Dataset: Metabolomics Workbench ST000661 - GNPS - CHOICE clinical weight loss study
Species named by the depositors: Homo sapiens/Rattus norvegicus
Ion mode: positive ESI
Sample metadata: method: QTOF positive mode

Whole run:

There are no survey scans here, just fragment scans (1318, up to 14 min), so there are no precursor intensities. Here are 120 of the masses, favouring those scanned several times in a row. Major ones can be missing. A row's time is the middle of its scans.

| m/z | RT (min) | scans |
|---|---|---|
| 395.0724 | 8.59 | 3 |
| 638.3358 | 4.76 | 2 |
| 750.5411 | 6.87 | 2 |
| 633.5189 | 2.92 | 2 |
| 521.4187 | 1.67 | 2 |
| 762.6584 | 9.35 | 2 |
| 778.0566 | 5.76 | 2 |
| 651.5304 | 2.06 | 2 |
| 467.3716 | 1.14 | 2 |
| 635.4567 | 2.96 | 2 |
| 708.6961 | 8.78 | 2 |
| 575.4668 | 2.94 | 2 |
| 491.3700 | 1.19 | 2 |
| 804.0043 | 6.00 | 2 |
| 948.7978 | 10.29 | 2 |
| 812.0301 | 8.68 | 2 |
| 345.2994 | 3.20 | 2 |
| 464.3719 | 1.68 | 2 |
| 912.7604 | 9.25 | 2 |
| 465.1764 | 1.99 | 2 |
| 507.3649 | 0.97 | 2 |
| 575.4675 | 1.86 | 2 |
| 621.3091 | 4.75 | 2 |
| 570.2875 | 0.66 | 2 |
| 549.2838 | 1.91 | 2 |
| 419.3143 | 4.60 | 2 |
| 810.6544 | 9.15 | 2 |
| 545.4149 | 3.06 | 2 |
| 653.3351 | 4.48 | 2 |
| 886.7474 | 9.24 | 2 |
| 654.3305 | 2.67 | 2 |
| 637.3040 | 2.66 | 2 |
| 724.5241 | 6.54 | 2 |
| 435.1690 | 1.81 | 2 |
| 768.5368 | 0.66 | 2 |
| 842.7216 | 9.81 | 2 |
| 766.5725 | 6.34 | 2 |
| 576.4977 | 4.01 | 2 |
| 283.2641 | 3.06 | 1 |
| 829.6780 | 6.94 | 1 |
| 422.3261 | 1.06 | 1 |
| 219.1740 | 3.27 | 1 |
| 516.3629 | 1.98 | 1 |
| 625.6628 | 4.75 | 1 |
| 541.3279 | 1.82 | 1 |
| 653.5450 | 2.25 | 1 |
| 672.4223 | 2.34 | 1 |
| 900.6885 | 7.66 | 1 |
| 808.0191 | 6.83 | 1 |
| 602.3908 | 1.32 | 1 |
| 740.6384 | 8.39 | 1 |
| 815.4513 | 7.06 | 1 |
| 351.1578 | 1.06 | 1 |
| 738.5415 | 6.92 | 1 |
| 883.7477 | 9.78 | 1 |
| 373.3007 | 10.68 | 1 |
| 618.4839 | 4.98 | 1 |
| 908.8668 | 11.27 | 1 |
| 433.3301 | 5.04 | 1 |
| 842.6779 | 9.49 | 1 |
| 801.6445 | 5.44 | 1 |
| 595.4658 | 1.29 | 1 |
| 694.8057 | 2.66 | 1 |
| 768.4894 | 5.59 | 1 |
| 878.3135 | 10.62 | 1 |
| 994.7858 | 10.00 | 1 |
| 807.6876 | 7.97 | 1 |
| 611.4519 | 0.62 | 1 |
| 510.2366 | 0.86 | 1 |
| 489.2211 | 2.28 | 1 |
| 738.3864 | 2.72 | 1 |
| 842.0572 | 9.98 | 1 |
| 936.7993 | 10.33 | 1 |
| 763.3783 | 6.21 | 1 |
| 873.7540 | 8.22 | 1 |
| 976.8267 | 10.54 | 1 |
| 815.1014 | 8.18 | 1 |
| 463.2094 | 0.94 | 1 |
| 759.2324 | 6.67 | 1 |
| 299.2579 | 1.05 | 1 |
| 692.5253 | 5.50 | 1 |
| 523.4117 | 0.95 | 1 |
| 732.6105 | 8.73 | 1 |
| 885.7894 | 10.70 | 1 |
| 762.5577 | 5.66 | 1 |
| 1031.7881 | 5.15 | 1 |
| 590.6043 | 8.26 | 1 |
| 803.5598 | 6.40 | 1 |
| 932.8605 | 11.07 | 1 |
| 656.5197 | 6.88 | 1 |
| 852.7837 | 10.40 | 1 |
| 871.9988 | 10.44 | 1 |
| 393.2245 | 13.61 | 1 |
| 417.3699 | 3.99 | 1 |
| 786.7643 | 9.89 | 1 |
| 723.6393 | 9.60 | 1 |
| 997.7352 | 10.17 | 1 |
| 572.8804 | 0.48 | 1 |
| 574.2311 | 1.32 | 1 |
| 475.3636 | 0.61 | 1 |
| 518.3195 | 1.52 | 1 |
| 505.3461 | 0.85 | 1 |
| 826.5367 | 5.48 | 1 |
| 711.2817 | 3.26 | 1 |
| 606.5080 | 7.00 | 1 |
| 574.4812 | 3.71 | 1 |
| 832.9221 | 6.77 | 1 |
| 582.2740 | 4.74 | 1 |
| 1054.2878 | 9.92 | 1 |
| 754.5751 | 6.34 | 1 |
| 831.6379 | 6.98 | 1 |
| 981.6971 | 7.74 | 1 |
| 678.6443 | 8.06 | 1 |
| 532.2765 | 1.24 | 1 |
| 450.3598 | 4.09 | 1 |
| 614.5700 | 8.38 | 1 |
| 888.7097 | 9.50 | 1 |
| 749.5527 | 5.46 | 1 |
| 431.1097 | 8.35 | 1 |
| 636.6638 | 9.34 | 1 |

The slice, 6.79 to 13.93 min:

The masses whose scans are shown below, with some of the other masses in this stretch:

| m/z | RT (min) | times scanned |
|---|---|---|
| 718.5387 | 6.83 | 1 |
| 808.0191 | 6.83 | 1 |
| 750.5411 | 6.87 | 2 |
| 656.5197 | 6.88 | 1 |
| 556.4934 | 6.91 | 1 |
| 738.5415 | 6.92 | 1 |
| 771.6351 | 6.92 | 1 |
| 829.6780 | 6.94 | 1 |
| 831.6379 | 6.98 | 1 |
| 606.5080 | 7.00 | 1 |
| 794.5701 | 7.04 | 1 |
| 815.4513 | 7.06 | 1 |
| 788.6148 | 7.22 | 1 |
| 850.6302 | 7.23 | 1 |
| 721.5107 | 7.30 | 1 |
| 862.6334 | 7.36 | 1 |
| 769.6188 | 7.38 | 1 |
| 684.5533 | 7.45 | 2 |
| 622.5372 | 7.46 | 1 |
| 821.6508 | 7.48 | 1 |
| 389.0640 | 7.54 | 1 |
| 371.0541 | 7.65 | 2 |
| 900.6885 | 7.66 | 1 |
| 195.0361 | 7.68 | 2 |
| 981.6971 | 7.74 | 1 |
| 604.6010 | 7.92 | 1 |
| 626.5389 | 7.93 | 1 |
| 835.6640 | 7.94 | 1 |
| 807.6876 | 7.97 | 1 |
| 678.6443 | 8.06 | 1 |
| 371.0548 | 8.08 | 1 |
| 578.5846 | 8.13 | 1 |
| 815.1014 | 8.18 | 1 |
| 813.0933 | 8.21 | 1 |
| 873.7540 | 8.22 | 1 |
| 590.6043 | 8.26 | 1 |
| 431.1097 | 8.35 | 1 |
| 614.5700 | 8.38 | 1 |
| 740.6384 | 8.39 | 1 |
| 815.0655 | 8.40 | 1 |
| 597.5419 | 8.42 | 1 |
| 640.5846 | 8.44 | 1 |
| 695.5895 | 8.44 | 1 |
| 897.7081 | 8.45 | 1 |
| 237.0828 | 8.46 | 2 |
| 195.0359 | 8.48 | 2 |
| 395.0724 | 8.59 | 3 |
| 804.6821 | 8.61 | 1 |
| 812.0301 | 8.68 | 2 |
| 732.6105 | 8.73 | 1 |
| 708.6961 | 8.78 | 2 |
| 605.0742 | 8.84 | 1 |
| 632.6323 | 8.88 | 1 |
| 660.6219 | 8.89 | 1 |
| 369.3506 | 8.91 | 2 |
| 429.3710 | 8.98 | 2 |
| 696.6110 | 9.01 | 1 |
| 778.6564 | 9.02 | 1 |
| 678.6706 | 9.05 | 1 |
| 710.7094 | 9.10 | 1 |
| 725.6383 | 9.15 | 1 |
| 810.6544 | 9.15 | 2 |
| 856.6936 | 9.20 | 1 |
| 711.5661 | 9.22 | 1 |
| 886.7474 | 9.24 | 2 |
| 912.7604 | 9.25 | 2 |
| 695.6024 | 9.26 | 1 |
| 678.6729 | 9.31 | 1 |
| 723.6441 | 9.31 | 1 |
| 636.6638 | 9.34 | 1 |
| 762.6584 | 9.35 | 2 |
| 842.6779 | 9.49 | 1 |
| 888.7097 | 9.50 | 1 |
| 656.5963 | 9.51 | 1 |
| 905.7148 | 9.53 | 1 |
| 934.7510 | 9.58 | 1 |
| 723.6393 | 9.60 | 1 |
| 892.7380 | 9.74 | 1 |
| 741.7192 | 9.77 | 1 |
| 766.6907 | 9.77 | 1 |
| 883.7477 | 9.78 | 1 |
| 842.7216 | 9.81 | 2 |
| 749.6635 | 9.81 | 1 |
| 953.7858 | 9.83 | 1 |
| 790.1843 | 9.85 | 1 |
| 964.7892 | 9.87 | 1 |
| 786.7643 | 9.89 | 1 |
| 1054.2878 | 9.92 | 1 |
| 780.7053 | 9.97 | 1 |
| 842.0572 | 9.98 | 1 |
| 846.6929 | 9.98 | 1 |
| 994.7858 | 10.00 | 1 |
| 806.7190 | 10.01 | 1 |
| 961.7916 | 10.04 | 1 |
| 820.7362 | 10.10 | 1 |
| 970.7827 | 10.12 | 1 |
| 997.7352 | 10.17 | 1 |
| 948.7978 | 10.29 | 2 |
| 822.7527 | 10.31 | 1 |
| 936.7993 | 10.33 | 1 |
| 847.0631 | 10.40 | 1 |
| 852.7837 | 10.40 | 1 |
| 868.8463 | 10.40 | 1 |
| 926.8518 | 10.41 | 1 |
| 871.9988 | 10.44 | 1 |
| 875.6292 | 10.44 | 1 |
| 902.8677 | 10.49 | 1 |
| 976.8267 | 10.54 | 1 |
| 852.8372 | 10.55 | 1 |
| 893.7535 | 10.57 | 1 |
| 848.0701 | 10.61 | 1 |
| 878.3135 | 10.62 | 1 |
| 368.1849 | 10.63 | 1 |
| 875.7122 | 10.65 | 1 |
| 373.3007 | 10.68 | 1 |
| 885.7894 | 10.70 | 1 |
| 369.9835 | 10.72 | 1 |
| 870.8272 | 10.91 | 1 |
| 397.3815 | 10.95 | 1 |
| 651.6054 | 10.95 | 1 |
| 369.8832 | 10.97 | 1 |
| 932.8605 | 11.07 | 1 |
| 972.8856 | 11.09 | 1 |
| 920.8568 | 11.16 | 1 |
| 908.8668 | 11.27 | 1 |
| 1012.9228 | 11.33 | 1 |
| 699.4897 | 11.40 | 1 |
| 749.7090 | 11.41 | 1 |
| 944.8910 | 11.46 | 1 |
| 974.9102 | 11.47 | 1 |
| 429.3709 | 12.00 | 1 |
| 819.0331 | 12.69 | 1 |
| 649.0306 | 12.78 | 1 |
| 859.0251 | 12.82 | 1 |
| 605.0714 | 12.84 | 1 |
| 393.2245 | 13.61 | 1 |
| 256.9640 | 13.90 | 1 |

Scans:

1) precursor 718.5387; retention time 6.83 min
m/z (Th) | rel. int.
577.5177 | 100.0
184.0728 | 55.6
Ion formula C39H77NO8P+; adduct and structure open. (p = 0.99).
Assigned peaks:
  577.5177 C37H69O4+
  184.0728 C5H15NO4P+

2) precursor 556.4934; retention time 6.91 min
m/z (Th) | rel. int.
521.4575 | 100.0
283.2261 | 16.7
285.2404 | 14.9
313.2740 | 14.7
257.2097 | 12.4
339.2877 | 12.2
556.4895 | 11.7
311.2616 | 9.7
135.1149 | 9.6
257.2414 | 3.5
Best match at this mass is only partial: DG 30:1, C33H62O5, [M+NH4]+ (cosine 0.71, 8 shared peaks). Tentative formulas, best first: C33H66NO5+ 0.62. If C33H66NO5+: peaks explained: 521.4575 C33H61O4+, 313.2740 C19H37O3+, 283.2261 C17H31O3+. Precursor loses H2O + NH3 to 521.4575.

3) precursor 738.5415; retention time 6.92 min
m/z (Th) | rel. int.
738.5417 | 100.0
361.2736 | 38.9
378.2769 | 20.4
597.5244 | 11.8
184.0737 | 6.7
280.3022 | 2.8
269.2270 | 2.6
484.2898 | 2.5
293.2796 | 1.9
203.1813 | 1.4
Ion formula C42H77NO7P+; adduct and structure open. (p = 1.00). Class: Glycerophospholipids.
Assigned peaks:
  738.5417 precursor
  597.5244 C40H69O3+
  378.2769 C19H41NO4P+
  361.2736 C23H37O3+
  269.2270 C20H29+
  184.0737 C5H15NO4P+

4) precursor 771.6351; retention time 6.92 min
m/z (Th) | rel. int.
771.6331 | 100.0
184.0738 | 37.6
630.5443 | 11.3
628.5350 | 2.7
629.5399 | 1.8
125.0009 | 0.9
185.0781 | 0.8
Level 3: SM 39:2;O2 | C44H87N2O6P | [M+H]+. Sum composition; the individual chains are not resolved.
Assigned peaks:
  771.6331 precursor
  629.5399 C36H74N2O4P+
  184.0738 C5H15NO4P+

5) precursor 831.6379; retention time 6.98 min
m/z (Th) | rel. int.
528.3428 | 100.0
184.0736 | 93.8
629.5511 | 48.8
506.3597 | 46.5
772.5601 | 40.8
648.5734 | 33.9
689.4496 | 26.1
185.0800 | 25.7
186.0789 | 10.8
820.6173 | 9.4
Best ion formula, uncertain: C47H89N2NaO6P+. (p = 0.87). Class: Sphingolipids. A better scan would help confirm this.
Assigned peaks:
  772.5601 C44H80NNaO6P+ (loss of C3H9N)
  528.3428 C26H52NNaO6P+

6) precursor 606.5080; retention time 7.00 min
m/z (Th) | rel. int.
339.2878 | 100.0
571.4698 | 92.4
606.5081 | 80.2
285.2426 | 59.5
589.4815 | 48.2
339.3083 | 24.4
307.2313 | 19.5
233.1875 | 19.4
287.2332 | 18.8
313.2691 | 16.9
Ion formula C37H68NO5+; adduct and structure open. A better scan would help confirm this.

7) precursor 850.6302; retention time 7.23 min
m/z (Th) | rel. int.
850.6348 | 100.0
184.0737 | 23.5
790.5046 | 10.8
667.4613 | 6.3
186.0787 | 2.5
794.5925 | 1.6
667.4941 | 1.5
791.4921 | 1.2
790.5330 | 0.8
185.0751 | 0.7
Best ion formula, uncertain: C49H89NO8P+. (p = 0.81). Class: Glycerophospholipids.
Assigned peaks:
  850.6348 precursor
  667.4613 C37H66NO7P+•
  184.0737 C5H15NO4P+

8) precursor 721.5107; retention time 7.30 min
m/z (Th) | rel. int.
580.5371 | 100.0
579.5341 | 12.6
Best ion formula, uncertain: C40H75NaO7P+. Another ion of the same compound would help confirm this. (p = 0.56)

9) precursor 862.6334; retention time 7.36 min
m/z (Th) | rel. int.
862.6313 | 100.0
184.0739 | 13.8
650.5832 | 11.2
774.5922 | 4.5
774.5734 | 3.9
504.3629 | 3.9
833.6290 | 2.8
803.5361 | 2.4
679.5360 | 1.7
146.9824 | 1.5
Likely the lipid PC 42:6 (C50H88NO8P, [M+H]+). A better scan would help confirm this. (p = 0.87).
Assigned peaks:
  862.6313 precursor
  833.6290 C49H88NO7P+•
  774.5734 C50H79O4P+•
  504.3629 C30H51NO3P+
  184.0739 C5H15NO4P+

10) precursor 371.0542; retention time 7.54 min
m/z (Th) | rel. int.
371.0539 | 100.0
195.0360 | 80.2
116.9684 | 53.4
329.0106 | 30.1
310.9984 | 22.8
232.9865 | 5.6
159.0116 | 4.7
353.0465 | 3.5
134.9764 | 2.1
Reads as metal adduct ion. (p = 0.78)

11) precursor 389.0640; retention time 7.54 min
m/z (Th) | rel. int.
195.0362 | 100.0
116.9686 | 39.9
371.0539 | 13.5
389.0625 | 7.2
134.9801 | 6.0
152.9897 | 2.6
The ion at 195.0362 would be the monomer if this is a proton-bound dimer. Precursor loses H2O to 371.0539.

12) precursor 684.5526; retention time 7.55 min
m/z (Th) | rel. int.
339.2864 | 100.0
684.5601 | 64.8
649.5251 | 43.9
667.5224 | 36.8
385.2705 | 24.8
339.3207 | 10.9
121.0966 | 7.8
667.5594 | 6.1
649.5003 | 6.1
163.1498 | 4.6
Ion formula C43H74NO5+; adduct and structure open. A better scan would help confirm this.

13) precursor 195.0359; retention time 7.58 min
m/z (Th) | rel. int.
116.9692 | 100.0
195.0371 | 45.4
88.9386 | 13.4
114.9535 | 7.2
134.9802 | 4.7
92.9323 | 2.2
Reads as inorganic or metal-containing ion. (p = 0.80)

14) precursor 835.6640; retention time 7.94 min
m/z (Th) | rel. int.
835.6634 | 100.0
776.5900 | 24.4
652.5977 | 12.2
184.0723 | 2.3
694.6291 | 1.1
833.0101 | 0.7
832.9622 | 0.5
Ion formula C47H93N2NaO6P+; adduct and structure open. A better scan would help confirm this.

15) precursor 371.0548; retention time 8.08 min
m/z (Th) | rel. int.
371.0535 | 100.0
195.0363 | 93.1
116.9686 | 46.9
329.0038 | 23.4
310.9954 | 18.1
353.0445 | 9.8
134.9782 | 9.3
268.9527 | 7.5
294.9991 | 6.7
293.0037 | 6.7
Reads as metal adduct ion. (p = 0.78)

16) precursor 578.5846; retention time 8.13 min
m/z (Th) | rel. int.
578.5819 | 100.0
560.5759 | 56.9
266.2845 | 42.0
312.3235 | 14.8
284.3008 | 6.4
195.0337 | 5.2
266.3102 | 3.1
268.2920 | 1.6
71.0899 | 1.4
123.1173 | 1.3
Tentative formulas, best first: C38H76NO2+ 0.95. If C38H76NO2+: fragments: 560.5759 C38H74NO+, 266.2845 C18H36N+. Precursor loses H2O to 560.5759.

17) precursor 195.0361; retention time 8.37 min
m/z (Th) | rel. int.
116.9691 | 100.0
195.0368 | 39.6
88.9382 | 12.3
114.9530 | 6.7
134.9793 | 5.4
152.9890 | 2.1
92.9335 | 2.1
Reads as inorganic or metal-containing ion. (p = 0.80)

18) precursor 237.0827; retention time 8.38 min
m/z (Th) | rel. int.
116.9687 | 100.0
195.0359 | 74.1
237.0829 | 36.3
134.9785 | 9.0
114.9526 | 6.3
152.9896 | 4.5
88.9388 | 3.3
Reads as inorganic or metal-containing ion. (p = 0.93)

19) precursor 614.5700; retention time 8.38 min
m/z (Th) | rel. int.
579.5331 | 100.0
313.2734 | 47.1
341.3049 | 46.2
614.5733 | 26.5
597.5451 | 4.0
The fragments point to diacylglycerol: DG 16:0_18:0, C37H72O5, [M+NH4]+.
Assigned peaks:
  614.5733 precursor
  597.5451 C37H73O5+ (loss of NH3)
  579.5331 C37H71O4+ (loss of H2O + NH3)
  341.3049 C21H41O3+
  313.2734 C19H37O3+

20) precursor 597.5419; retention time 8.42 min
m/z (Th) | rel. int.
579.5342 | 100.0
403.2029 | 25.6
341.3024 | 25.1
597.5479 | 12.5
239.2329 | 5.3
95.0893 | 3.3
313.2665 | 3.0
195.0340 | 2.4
Appears at about the same time as scan 19, and the two masses fit one molecule, C37H72O5, as [M+NH4]+ there and [M+H]+ here. The ion is then C37H73O5+.
Assigned peaks:
  597.5479 precursor
  579.5342 C37H71O4+ (loss of H2O)

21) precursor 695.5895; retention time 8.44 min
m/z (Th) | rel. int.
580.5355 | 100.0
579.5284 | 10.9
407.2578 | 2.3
Best ion formula, uncertain: C41H79N2O6+. Another ion of the same compound would help confirm this. (p = 0.74).
Assigned peaks:
  580.5355 C39H68N2O+•
  579.5284 C39H67N2O+

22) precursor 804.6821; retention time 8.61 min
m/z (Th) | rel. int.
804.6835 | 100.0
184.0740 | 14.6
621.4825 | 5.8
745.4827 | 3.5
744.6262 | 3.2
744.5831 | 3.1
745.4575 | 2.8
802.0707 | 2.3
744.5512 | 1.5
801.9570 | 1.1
Ion formula C46H95NO7P+; adduct and structure open. A better scan would help confirm this.

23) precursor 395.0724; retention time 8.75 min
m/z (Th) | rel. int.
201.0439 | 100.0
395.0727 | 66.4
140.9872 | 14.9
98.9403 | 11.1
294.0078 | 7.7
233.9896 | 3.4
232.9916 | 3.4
Tentative formulas, best first: C19H18Cl2FN2O2+ 0.32.

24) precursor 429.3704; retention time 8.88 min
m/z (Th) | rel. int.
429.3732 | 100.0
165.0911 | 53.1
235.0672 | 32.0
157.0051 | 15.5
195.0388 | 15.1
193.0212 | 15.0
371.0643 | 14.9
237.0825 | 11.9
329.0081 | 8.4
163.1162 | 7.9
Ion formula C29H49O2+; adduct and structure open. A better scan would help confirm this.

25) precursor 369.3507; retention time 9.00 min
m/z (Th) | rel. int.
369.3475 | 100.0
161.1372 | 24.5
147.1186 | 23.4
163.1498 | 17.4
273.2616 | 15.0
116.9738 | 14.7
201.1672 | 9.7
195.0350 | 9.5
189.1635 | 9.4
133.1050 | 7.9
No confident match or formula.

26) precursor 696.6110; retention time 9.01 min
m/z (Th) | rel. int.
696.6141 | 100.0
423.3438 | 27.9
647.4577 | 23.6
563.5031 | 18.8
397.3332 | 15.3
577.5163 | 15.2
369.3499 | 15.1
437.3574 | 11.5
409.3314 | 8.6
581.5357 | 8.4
Ion formula C42H82NO6+; adduct and structure open. A better scan would help confirm this.

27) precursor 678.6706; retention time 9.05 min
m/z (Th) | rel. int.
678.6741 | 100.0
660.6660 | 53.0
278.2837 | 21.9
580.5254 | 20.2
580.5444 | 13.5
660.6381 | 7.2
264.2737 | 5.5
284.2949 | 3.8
Best ion formula, uncertain: C44H88NO3+. A better scan would help confirm this. (p = 0.77).
Assigned peaks:
  678.6741 precursor
  660.6660 C44H86NO2+ (loss of H2O)
  284.2949 C18H38NO+
  278.2837 C19H36N+

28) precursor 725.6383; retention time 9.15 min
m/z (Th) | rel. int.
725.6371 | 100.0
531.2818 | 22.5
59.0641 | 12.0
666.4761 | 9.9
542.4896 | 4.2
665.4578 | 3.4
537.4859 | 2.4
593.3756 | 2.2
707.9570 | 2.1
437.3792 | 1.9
Ion formula C43H85N2O6+; adduct and structure open. Another ion of the same compound would help confirm this.

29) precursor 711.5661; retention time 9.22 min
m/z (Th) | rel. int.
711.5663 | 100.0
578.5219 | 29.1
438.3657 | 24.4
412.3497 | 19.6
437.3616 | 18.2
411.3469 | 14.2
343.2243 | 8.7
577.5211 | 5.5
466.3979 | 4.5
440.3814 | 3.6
Ion formula C47H76NaO3+; adduct and structure open. Another ion of the same compound would help confirm this.

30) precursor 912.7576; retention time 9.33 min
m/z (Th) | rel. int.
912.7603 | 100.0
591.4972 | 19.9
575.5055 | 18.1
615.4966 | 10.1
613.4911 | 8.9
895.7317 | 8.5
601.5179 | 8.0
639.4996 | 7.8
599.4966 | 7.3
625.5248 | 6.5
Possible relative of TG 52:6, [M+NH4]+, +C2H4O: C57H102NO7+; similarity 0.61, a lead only.

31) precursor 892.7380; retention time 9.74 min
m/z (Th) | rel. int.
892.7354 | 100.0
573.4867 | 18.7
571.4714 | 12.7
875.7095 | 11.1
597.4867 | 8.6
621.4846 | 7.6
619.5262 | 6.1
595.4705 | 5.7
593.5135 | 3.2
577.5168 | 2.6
[M+NH4]+ of TG 54:8, C57H94O6 (rule-based lipid annotation).
Assigned peaks:
  892.7354 precursor
  875.7095 C57H95O6+ (loss of NH3)
  597.4867 C39H65O4+
  595.4705 C39H63O4+
  593.5135 C37H69O5+
  573.4867 C37H65O4+
  571.4714 C37H63O4+

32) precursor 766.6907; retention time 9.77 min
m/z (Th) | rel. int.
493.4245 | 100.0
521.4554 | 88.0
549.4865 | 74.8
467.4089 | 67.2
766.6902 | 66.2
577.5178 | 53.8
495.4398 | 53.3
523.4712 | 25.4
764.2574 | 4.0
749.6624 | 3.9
triacylglycerol; TG 44:1; C47H88O6; [M+NH4]+.
Assigned peaks:
  766.6902 precursor
  577.5178 C37H69O4+
  549.4865 C35H65O4+
  523.4712 C33H63O4+
  521.4554 C33H61O4+
  495.4398 C31H59O4+
  493.4245 C31H57O4+
  467.4089 C29H55O4+

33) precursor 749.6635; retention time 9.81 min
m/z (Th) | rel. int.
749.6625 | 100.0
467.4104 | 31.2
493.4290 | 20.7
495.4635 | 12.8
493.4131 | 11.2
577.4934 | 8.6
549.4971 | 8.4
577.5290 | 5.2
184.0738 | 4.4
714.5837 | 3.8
Comes out with scan 32, and together they fit one molecule, C47H88O6, as [M+NH4]+ there and [M+H]+ here. The ion is then C47H89O6+.

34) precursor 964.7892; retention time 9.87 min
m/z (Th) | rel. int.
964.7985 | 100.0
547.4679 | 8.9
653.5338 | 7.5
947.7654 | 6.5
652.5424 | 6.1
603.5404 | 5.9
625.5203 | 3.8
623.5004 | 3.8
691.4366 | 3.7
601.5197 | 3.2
Best ion formula, uncertain: C59H107NNaO7+. Another ion of the same compound would help confirm this. (p = 0.79).
Assigned peaks:
  964.7985 precursor
  947.7654 C59H104NaO7+ (loss of NH3)
  623.5004 C39H68NaO4+
  547.4679 C33H64NaO4+

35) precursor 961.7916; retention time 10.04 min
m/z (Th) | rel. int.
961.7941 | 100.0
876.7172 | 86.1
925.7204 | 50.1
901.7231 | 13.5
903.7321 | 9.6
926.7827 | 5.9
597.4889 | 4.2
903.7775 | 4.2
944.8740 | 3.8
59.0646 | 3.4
Best ion formula, uncertain: C61H105N2O6+. Another ion of the same compound would help confirm this. (p = 0.75).
Assigned peaks:
  961.7941 precursor
  903.7775 C60H103O5+ (loss of CH2N2O)
  903.7321 C58H97NO6+•
  876.7172 C57H96O6+•
  597.4889 C39H65O4+

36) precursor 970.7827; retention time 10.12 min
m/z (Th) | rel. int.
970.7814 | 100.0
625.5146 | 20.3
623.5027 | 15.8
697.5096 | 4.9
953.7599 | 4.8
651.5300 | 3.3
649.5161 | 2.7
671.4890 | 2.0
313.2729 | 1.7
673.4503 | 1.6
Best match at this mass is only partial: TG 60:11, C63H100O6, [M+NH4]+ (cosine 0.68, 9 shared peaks). Precursor loses NH3 to 953.7599.

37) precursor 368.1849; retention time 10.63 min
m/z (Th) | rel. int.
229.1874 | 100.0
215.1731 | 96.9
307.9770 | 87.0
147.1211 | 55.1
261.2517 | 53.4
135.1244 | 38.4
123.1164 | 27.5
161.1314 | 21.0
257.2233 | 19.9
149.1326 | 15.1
Best ion formula, uncertain: C22H26NO4+. A better scan would help confirm this. Some main peaks are unassigned, so the spectrum may be mixed.

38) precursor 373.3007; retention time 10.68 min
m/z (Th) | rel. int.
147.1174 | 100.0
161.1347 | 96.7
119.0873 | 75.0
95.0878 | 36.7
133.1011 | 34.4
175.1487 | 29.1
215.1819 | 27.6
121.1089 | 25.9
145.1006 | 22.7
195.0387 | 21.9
Fragments with one fitting formula: 147.1174 C11H15+, 133.1011 C10H13+.

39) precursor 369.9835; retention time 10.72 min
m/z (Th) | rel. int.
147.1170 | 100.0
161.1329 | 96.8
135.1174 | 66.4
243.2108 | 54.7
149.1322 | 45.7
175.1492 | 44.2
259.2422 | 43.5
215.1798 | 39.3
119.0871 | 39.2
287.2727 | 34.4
Fragments with one fitting formula: 161.1329 C12H17+, 149.1322 C11H17+, 147.1170 C11H15+, 135.1174 C10H15+.

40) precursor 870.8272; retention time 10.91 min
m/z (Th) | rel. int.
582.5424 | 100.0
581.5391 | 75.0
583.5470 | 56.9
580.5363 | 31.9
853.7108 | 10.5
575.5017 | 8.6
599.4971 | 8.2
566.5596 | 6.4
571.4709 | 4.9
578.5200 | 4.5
Best ion formula, uncertain: C57H108NO4+. Another ion of the same compound would help confirm this.

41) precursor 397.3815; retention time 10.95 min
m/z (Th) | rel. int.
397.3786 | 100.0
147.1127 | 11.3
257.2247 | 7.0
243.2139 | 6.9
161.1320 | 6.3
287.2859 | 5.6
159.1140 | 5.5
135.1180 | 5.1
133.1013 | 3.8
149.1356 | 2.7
Fragments with one fitting formula: 161.1320 C12H17+, 147.1127 C6H15N2O2+, 133.1013 C10H13+.

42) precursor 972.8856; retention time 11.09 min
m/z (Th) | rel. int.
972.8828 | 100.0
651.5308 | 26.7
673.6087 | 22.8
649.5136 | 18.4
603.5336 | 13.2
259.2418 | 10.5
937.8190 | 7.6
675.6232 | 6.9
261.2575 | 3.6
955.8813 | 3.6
Best ion formula, uncertain: C62H116NO6+. The selected precursor is its M+2 isotope peak.

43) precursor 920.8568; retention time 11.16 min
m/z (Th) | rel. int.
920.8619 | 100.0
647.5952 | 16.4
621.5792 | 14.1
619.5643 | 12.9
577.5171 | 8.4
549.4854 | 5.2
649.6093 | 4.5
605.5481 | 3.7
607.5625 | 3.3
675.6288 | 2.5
Best ion formula, uncertain: C58H112NO6+.

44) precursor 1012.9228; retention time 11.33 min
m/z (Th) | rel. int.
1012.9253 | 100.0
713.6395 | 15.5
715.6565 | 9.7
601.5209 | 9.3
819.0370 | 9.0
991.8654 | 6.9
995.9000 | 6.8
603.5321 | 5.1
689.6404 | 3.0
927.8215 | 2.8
Ion formula C65H122NO6+; adduct and structure open. A better scan would help confirm this.

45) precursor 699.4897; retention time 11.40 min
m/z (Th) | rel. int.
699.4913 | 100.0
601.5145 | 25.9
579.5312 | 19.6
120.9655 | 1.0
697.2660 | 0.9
Best ion formula, uncertain: C37H73NaO8P+. A better scan would help confirm this.

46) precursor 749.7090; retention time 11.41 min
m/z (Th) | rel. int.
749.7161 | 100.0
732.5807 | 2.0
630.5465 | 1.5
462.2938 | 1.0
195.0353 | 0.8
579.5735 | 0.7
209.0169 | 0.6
Best ion formula, uncertain: C50H94NaO2+. Another ion of the same compound would help confirm this.

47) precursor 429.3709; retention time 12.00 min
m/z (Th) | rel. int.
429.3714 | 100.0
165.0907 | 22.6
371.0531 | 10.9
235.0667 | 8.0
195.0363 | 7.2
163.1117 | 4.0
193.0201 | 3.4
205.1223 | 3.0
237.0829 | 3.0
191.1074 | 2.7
C29H49O2+; most likely C29H48O2 as [M+H]+. No structure assigned. (p = 0.82). Class: Prenol lipids.
Assigned peaks:
  429.3714 precursor
  205.1223 C13H17O2+
  191.1074 C12H15O2+
  165.0907 C10H13O2+
  163.1117 C11H15O+
Possible structures for C29H48O2 [M+H]+ (probability):
  25% Cc1c(C)c2c(c(C)c1O)CCC(C)(C=CCC(C)CCCC(C)CCCC(C)C)O2
  3% C=C(C)C(CCC(C)CCCC(C)C)CCC1(C)CCc2c(C)c(O)c(C)c(C)c2O1
  72% something else

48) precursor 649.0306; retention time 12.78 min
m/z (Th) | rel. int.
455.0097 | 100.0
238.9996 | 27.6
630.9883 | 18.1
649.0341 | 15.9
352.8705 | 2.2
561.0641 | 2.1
Tentative formulas, best first: C21H24NaO18P2+ 0.16.

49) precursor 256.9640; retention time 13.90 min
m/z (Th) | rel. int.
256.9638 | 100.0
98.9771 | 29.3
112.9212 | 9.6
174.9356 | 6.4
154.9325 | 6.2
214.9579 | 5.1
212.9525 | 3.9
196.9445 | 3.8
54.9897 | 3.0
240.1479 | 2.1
Reads as inorganic or metal-containing ion. (p = 0.80)

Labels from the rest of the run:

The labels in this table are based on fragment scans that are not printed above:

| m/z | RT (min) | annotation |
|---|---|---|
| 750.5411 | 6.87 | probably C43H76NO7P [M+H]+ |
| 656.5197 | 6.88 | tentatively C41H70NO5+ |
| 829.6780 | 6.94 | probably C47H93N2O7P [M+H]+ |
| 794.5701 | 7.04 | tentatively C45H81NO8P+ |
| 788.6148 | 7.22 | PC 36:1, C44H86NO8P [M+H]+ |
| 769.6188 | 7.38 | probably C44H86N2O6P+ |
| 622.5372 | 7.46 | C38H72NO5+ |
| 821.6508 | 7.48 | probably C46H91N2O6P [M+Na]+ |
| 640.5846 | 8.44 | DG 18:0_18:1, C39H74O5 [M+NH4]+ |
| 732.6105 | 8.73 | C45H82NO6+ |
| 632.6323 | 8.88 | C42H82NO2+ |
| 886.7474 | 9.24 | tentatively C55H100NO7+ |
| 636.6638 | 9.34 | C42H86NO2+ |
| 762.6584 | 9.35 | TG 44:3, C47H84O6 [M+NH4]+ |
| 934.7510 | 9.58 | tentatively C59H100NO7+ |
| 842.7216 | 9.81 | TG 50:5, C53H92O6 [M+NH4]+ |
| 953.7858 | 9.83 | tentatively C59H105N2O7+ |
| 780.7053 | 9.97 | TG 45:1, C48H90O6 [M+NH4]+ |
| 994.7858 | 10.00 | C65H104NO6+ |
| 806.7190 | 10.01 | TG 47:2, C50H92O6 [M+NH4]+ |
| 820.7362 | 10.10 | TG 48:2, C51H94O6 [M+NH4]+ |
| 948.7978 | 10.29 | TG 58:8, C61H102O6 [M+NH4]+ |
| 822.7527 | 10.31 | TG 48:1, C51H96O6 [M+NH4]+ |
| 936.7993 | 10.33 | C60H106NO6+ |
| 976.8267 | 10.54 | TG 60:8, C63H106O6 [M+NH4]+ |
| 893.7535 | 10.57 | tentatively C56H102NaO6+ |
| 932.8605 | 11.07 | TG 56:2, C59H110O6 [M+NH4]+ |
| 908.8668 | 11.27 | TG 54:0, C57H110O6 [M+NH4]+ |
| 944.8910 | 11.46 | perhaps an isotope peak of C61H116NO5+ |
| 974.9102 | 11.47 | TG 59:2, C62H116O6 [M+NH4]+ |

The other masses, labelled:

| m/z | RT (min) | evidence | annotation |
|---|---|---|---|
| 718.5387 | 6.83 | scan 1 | C39H77NO8P+ |
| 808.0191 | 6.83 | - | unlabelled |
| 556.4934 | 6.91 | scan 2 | unlabelled |
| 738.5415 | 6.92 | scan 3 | C42H77NO7P+ |
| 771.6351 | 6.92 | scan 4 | SM 39:2;O2, C44H87N2O6P [M+H]+ |
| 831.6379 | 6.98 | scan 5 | tentatively C47H89N2NaO6P+ |
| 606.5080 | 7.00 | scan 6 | probably C37H68NO5+ |
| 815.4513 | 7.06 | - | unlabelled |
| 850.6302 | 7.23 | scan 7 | tentatively C49H89NO8P+ |
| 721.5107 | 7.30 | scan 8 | tentatively C40H75NaO7P+ |
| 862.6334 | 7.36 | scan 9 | likely PC 42:6, C50H88NO8P [M+H]+ |
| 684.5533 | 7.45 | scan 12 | probably C43H74NO5+ |
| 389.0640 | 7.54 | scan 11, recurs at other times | unlabelled (perhaps background, or a peak's tail) |
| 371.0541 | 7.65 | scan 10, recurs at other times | probably a metal adduct ion (perhaps background, or a peak's tail) |
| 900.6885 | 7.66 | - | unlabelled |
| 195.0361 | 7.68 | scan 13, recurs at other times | probably an inorganic or metal-containing ion (perhaps background, or a peak's tail) |
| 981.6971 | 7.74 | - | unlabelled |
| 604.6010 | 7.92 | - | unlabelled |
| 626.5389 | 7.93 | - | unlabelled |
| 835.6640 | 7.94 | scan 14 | probably C47H93N2NaO6P+ |
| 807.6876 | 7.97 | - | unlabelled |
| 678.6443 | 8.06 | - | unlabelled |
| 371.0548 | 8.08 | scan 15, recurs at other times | probably a metal adduct ion (perhaps background, or a peak's tail) |
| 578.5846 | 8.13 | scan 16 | unlabelled |
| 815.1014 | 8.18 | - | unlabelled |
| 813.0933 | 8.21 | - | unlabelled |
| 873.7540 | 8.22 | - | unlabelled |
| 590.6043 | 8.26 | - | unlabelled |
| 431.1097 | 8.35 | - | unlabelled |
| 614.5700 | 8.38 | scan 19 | DG 16:0_18:0, C37H72O5 [M+NH4]+ |
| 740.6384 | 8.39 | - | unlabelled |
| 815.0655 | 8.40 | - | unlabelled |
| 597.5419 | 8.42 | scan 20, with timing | probably [M+H]+ of the molecule that gives 614.5700 (DG 16:0_18:0) |
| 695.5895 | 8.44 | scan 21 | tentatively C41H79N2O6+ |
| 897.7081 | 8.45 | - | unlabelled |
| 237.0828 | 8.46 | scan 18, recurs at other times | probably an inorganic or metal-containing ion (perhaps background, or a peak's tail) |
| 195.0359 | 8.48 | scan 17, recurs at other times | probably an inorganic or metal-containing ion (perhaps background, or a peak's tail) |
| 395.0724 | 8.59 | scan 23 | unlabelled |
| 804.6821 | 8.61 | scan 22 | probably C46H95NO7P+ |
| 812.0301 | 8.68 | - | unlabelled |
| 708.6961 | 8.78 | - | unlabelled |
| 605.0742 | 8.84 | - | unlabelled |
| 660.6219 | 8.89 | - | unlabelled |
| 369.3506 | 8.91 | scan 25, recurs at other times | unlabelled (perhaps background, or a peak's tail) |
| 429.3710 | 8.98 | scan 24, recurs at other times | probably C29H49O2+ (perhaps background, or a peak's tail) |
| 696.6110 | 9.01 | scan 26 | probably C42H82NO6+ |
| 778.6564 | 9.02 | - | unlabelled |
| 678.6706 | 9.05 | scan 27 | tentatively C44H88NO3+ |
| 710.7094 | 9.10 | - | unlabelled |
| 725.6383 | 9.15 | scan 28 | probably C43H85N2O6+ |
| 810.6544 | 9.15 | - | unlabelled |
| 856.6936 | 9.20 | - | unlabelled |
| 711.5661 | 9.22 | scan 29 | probably C47H76NaO3+ |
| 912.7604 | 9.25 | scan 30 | unlabelled |
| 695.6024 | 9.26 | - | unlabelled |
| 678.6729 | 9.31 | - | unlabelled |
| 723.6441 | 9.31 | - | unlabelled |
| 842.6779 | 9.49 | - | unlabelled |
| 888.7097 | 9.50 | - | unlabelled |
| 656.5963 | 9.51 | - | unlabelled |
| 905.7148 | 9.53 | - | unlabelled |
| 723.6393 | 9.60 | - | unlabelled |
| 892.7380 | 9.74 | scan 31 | TG 54:8, C57H94O6 [M+NH4]+ |
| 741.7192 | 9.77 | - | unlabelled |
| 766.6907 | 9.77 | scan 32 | TG 44:1, C47H88O6 [M+NH4]+ |
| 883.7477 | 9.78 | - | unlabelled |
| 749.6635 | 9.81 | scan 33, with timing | probably [M+H]+ of the molecule that gives 766.6907 (TG 44:1) |
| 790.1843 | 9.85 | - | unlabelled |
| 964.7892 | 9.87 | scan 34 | tentatively C59H107NNaO7+ |
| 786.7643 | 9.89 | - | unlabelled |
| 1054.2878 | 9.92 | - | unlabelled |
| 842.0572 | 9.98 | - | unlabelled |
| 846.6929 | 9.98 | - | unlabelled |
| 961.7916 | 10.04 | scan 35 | tentatively C61H105N2O6+ |
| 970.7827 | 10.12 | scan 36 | unlabelled |
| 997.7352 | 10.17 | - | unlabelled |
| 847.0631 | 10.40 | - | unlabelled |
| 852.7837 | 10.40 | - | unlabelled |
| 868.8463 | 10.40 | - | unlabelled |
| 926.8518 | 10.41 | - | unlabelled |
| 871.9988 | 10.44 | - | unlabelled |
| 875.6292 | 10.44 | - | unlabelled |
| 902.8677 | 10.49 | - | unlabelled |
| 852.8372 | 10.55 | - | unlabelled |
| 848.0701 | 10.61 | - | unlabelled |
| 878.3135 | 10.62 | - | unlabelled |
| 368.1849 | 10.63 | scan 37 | tentatively C22H26NO4+ (the spectrum may be mixed) |
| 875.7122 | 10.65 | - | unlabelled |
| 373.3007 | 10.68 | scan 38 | unlabelled |
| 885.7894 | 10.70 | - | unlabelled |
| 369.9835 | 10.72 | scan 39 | unlabelled |
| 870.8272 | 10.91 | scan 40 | tentatively C57H108NO4+ |
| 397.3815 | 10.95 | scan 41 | unlabelled |
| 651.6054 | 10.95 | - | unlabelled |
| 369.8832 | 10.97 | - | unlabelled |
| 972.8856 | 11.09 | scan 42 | perhaps an isotope peak of C62H116NO6+ |
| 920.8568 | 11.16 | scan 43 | perhaps an isotope peak of C58H112NO6+ |
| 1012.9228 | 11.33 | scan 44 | probably C65H122NO6+ |
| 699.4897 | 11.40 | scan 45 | tentatively C37H73NaO8P+ |
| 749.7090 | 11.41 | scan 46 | tentatively C50H94NaO2+ |
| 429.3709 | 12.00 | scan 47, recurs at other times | probably C29H48O2 [M+H]+ (perhaps background, or a peak's tail) |
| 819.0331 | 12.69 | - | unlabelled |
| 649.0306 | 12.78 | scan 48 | unlabelled |
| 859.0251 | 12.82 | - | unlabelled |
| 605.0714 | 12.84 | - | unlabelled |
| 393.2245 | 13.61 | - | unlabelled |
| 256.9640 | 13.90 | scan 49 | probably an inorganic or metal-containing ion |

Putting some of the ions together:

- At 8.38 min, 2 masses probably come from one molecule, DG 16:0_18:0 (C37H72O5): 614.5700 [M+NH4]+ and 597.5419 [M+H]+.
- At 9.77 min, 2 masses probably come from one molecule, TG 44:1 (C47H88O6): 766.6907 [M+NH4]+ and 749.6635 [M+H]+.